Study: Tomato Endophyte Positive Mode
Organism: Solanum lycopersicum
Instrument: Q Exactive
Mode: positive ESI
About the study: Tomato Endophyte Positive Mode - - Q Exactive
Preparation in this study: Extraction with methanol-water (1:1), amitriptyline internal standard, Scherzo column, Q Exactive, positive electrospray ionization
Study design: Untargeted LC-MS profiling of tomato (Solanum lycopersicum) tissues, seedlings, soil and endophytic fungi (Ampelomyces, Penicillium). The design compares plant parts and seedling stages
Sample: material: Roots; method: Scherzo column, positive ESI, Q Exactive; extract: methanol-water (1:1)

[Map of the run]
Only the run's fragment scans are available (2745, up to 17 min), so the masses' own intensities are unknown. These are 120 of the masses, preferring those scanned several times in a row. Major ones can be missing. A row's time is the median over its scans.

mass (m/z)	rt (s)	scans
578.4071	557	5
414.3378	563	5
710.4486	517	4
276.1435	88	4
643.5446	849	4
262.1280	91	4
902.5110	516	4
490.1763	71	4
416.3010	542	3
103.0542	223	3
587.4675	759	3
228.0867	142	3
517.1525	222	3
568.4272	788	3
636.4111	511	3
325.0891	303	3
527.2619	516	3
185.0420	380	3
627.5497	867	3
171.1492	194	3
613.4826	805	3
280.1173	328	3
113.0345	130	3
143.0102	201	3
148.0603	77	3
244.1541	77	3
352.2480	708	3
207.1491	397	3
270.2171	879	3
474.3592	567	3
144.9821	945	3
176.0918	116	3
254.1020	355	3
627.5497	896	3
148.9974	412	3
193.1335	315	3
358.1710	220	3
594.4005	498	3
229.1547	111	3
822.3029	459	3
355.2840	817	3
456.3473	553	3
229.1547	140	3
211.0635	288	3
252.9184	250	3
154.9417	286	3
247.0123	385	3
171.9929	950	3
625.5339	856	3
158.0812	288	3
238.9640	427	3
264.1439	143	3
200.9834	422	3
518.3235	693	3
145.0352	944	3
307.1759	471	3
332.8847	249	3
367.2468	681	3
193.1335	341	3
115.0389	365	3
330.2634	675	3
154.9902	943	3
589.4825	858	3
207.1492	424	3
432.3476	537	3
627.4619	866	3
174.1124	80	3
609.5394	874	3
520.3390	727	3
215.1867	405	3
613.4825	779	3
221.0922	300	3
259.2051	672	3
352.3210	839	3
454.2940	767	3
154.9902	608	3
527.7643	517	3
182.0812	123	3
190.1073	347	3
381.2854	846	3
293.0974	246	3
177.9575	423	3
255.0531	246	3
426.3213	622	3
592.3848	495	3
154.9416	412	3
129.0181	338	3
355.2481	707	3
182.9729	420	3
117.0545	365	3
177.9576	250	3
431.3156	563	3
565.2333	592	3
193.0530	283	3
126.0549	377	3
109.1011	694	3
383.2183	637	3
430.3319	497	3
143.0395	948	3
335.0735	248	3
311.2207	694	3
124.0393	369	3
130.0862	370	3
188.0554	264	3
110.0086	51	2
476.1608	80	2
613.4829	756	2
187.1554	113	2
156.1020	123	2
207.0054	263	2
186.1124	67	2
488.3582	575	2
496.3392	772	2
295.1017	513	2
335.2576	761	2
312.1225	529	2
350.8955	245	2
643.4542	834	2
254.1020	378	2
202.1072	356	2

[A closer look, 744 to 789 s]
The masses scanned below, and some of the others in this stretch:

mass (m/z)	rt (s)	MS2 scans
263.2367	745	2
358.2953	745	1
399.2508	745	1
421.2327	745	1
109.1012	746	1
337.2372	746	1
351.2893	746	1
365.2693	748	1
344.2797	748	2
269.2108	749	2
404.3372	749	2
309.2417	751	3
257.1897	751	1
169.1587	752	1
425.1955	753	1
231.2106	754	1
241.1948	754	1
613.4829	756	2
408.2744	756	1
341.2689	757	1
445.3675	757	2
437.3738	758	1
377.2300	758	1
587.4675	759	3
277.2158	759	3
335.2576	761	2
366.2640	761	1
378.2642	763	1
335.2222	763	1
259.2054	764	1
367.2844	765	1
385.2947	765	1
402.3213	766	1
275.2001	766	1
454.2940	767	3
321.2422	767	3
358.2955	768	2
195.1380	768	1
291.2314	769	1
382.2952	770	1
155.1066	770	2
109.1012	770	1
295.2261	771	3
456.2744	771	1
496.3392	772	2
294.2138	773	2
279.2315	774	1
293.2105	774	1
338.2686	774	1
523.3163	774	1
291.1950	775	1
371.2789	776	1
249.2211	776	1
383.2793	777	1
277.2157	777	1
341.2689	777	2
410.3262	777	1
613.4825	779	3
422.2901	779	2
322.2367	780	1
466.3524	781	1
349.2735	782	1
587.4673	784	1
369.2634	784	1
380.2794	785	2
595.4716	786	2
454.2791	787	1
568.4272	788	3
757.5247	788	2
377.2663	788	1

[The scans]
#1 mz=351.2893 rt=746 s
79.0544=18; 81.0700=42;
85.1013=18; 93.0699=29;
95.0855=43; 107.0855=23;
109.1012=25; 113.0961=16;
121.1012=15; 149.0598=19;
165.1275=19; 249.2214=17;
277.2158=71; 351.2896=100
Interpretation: Formula only (level 4): C22H38O3, [M+H]+.

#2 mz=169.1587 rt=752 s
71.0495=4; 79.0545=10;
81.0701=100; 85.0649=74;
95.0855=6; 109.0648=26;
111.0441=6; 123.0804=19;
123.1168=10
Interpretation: C11H21O+; most likely C11H20O as [M+H]+. No structure assigned.

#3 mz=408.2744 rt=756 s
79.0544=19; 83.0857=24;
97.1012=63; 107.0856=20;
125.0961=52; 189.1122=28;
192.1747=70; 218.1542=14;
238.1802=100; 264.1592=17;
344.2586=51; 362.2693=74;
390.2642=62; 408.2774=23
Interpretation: The ion is C23H38NO5+.

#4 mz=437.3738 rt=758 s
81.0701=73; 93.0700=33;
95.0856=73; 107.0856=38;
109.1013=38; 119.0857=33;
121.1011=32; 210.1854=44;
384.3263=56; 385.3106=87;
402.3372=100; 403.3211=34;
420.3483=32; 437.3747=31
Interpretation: Ion C26H49N2O3+; neutral C26H48N2O3, RDBE 4; structure open.

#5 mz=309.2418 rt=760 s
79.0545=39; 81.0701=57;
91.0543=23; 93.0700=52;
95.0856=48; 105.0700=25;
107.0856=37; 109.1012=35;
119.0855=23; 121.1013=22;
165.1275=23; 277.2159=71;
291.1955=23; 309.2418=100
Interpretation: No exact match. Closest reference: FA 18:3;O ([M+H]+ 295.2268), shifted by +14.0157 (+CH2). That gives C19H32O3 ([M+H]+). The formula is firmer than the structure.

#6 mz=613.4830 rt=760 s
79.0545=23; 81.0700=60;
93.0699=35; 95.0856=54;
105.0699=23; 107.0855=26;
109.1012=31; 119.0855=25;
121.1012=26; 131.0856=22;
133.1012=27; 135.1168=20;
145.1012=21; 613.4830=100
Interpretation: The ion is C39H65O5+. Likely class: Glycerolipids.

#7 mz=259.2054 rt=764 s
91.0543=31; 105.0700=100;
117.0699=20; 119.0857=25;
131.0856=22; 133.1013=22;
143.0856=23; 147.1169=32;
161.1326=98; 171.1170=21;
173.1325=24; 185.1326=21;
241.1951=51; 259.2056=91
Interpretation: The ion is C18H27O+. Likely class: Fatty Acyls.

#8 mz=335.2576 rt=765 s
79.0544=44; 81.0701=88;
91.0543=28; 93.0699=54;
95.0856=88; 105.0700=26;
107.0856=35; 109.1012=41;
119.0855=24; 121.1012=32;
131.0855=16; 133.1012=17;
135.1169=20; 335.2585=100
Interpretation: The ion is C21H35O3+.

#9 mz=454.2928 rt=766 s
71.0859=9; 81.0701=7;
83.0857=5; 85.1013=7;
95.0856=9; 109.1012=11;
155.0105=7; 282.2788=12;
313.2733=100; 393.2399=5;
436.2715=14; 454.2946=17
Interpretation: lysophosphatidylethanolamine; LPE 16:0; C21H44NO7P; [M+H]+.

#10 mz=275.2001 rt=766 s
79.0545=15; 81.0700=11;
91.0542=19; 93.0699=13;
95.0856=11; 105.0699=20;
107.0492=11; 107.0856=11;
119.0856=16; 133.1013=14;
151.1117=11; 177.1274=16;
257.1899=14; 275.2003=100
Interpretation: The ion is C18H27O2+. Likely class: Fatty Acyls.

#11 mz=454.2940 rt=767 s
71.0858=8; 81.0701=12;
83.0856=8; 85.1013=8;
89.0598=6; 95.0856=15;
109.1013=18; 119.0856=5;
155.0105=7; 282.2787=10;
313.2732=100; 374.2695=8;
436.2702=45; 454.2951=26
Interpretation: Fragments are those of a lysophosphatidylethanolamine. Mass fits LPE 16:0, C21H44NO7P, as [M+H]+.

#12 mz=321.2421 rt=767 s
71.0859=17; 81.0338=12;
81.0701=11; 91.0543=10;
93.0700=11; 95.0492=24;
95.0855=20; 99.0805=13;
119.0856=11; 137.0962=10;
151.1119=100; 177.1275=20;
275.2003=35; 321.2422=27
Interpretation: Level 3: related to FA 18:3;O, with +C2H2 (+26.0157 Da). Ion C20H33O3+, neutral C20H32O3. The formula is firmer than the structure.

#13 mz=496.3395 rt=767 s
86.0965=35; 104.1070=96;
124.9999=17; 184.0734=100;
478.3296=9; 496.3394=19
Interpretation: Level 3: LPC 16:0 | C24H50NO7P | [M+H]+. The spectrum gives chain length, not branching or attachment site.

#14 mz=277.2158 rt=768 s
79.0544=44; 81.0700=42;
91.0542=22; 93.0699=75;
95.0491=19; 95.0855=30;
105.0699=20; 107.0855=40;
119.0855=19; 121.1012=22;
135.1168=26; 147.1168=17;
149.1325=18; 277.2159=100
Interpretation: The ion is C18H29O2+.

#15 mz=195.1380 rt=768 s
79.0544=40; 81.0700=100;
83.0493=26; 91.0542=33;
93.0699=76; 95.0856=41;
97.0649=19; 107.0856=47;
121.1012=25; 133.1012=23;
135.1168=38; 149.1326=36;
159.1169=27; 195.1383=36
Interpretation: The ion is C12H19O2+. Possibly formed in the source.

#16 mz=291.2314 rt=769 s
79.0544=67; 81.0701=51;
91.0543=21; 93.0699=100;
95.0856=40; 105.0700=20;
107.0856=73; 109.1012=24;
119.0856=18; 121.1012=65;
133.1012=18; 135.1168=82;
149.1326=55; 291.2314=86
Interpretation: The ion is C19H31O2+.

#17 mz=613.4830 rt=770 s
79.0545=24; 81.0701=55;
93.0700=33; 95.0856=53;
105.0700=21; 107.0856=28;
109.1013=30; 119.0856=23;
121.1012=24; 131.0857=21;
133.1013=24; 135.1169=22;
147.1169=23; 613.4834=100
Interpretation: The ion is C39H65O5+. Likely class: Glycerolipids.

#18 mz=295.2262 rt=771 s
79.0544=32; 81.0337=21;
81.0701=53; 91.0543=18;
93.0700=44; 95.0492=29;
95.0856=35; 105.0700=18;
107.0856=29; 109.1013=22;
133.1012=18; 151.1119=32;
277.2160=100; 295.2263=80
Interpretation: The ion is C18H31O3+.

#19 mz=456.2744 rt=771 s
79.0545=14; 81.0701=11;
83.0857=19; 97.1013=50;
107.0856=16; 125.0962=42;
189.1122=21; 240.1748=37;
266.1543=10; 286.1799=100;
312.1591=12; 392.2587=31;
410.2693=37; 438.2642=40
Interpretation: The ion is C27H38NO5+.

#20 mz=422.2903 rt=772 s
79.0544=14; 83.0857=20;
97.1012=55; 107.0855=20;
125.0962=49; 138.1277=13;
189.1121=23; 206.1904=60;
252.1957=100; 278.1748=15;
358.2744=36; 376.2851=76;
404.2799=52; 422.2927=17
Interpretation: C24H40NO5+; most likely C24H39NO5 as [M+H]+. No structure assigned.

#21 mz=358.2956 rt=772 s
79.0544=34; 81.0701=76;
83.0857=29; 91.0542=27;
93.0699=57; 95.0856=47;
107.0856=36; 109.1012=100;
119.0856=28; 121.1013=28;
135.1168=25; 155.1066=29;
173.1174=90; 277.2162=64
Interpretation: Ion formula probably C20H40NO4+.

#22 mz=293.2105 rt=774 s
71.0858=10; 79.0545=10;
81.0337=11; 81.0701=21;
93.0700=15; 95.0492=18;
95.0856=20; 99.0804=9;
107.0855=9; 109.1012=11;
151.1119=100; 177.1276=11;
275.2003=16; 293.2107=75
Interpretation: The ion is C18H29O3+.

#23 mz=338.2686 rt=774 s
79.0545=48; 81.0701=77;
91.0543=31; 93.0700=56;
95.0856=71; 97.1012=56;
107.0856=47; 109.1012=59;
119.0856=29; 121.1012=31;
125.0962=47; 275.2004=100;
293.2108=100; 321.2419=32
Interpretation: The ion is C20H36NO3+.

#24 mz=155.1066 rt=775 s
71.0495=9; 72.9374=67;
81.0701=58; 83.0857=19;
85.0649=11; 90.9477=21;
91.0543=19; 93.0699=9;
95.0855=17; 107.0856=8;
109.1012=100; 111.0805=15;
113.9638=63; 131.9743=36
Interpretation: C9H15O2+; most likely C9H14O2 as [M+H]+. No structure assigned.
Structure candidates for C9H14O2 [M+H]+, most likely first: 3-ethyl-2-ethylidenepentanedial, CC=C(C=O)C(CC)CC=O (0.06) | 5,5-dimethyl-3-methylideneoxepan-2-one, C=C1CC(C)(C)CCOC1=O (0.03) | 3-methylidene-4-propan-2-yloxan-2-one, C=C1C(=O)OCCC1C(C)C (0.03) | other (0.88)

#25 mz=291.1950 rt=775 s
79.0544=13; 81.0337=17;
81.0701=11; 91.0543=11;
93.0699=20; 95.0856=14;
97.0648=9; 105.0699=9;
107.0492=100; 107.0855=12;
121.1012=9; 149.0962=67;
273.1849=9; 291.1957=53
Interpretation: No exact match. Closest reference: FA 18:3;O ([M+H-H2O]+ 277.2162), shifted by +13.9793 (+O -H2). Ion formula C18H27O3+. Most simply CH2 oxidized to a carbonyl, position undetermined. The link is tentative.

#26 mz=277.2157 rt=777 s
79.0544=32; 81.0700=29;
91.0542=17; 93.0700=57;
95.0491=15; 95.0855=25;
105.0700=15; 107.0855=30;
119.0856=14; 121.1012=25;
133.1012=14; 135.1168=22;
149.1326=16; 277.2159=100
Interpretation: The ion is C18H29O2+.

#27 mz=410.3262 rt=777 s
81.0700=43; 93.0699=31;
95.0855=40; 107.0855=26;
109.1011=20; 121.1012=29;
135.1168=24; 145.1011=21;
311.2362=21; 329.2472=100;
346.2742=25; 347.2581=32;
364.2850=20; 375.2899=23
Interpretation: The ion is C24H44NO4+.

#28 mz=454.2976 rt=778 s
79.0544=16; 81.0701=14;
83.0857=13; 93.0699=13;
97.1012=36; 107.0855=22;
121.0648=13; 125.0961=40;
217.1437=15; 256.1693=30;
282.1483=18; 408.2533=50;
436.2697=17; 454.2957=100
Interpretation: C28H40NO4+; most likely C28H39NO4 as [M+H]+. No structure assigned.

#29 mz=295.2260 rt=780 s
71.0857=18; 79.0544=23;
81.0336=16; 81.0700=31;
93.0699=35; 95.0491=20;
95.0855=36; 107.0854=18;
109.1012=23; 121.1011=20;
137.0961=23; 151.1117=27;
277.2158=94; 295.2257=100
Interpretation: The ion is C18H31O3+.

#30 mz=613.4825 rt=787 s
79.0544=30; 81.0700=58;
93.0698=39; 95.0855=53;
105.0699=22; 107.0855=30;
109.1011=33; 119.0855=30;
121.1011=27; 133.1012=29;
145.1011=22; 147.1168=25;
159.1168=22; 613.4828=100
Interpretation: C39H65O5+; most likely C39H64O5 as [M+H]+. No structure assigned. Likely class: Glycerolipids.

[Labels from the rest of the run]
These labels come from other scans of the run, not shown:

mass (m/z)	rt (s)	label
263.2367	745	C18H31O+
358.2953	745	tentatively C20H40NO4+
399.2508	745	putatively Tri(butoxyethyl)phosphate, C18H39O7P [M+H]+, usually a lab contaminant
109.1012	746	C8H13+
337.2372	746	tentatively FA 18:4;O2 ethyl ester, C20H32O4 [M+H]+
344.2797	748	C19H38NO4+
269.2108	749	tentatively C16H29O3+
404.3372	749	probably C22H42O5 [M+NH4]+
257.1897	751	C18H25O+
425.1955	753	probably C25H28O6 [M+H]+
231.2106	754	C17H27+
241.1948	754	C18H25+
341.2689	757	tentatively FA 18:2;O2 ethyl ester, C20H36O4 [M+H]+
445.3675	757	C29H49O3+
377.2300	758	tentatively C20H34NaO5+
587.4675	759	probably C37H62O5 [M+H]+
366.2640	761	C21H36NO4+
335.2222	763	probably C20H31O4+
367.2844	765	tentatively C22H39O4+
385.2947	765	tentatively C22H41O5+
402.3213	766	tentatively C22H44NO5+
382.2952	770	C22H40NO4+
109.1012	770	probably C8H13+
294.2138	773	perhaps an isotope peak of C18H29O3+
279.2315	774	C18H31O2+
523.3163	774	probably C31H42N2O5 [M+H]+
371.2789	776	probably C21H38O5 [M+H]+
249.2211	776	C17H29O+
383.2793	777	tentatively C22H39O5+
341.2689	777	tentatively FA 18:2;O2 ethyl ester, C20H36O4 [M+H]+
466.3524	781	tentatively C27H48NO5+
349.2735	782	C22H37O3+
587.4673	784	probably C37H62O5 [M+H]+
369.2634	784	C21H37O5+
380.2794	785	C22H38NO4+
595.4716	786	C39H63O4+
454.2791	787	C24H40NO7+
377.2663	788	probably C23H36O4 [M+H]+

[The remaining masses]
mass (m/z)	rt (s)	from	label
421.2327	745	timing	probably [M+Na]+ of the molecule that gives 399.2508 (putatively Tri(butoxyethyl)phosphate), usually a lab contaminant
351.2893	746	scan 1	probably C22H38O3 [M+H]+
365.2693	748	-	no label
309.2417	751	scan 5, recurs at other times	probably C19H32O3 [M+H]+ (perhaps background, or a peak's tail)
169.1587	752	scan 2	probably C11H20O [M+H]+
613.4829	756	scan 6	C39H65O5+
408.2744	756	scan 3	C23H38NO5+
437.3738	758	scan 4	C26H49N2O3+
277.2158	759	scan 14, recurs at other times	C18H29O2+ (perhaps background, or a peak's tail)
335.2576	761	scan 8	C21H35O3+
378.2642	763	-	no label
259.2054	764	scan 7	C18H27O+
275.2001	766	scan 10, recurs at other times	C18H27O2+ (perhaps background, or a peak's tail)
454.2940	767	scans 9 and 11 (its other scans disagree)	LPE 16:0, C21H44NO7P [M+H]+
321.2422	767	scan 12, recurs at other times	C20H33O3+ (perhaps background, or a peak's tail)
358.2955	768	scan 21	tentatively C20H40NO4+
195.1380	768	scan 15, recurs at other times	C12H19O2+ (perhaps background, or a peak's tail)
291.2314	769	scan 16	C19H31O2+
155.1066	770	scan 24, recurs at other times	probably C9H14O2 [M+H]+ (perhaps background, or a peak's tail)
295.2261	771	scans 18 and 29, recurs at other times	C18H31O3+ (perhaps background, or a peak's tail)
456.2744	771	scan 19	C27H38NO5+
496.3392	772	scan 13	LPC 16:0, C24H50NO7P [M+H]+
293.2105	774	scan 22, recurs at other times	C18H29O3+ (perhaps background, or a peak's tail)
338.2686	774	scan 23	C20H36NO3+
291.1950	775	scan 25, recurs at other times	C18H27O3+ (perhaps background, or a peak's tail)
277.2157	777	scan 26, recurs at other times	C18H29O2+ (perhaps background, or a peak's tail)
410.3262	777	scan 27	C24H44NO4+
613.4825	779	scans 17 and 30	probably C39H64O5 [M+H]+
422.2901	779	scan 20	probably C24H39NO5 [M+H]+
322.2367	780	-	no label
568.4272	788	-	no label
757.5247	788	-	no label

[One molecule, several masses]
- At 745 s, 2 masses probably come from one molecule, putatively Tri(butoxyethyl)phosphate (C18H39O7P), usually a lab contaminant: 399.2508 [M+H]+ and 421.2327 [M+Na]+.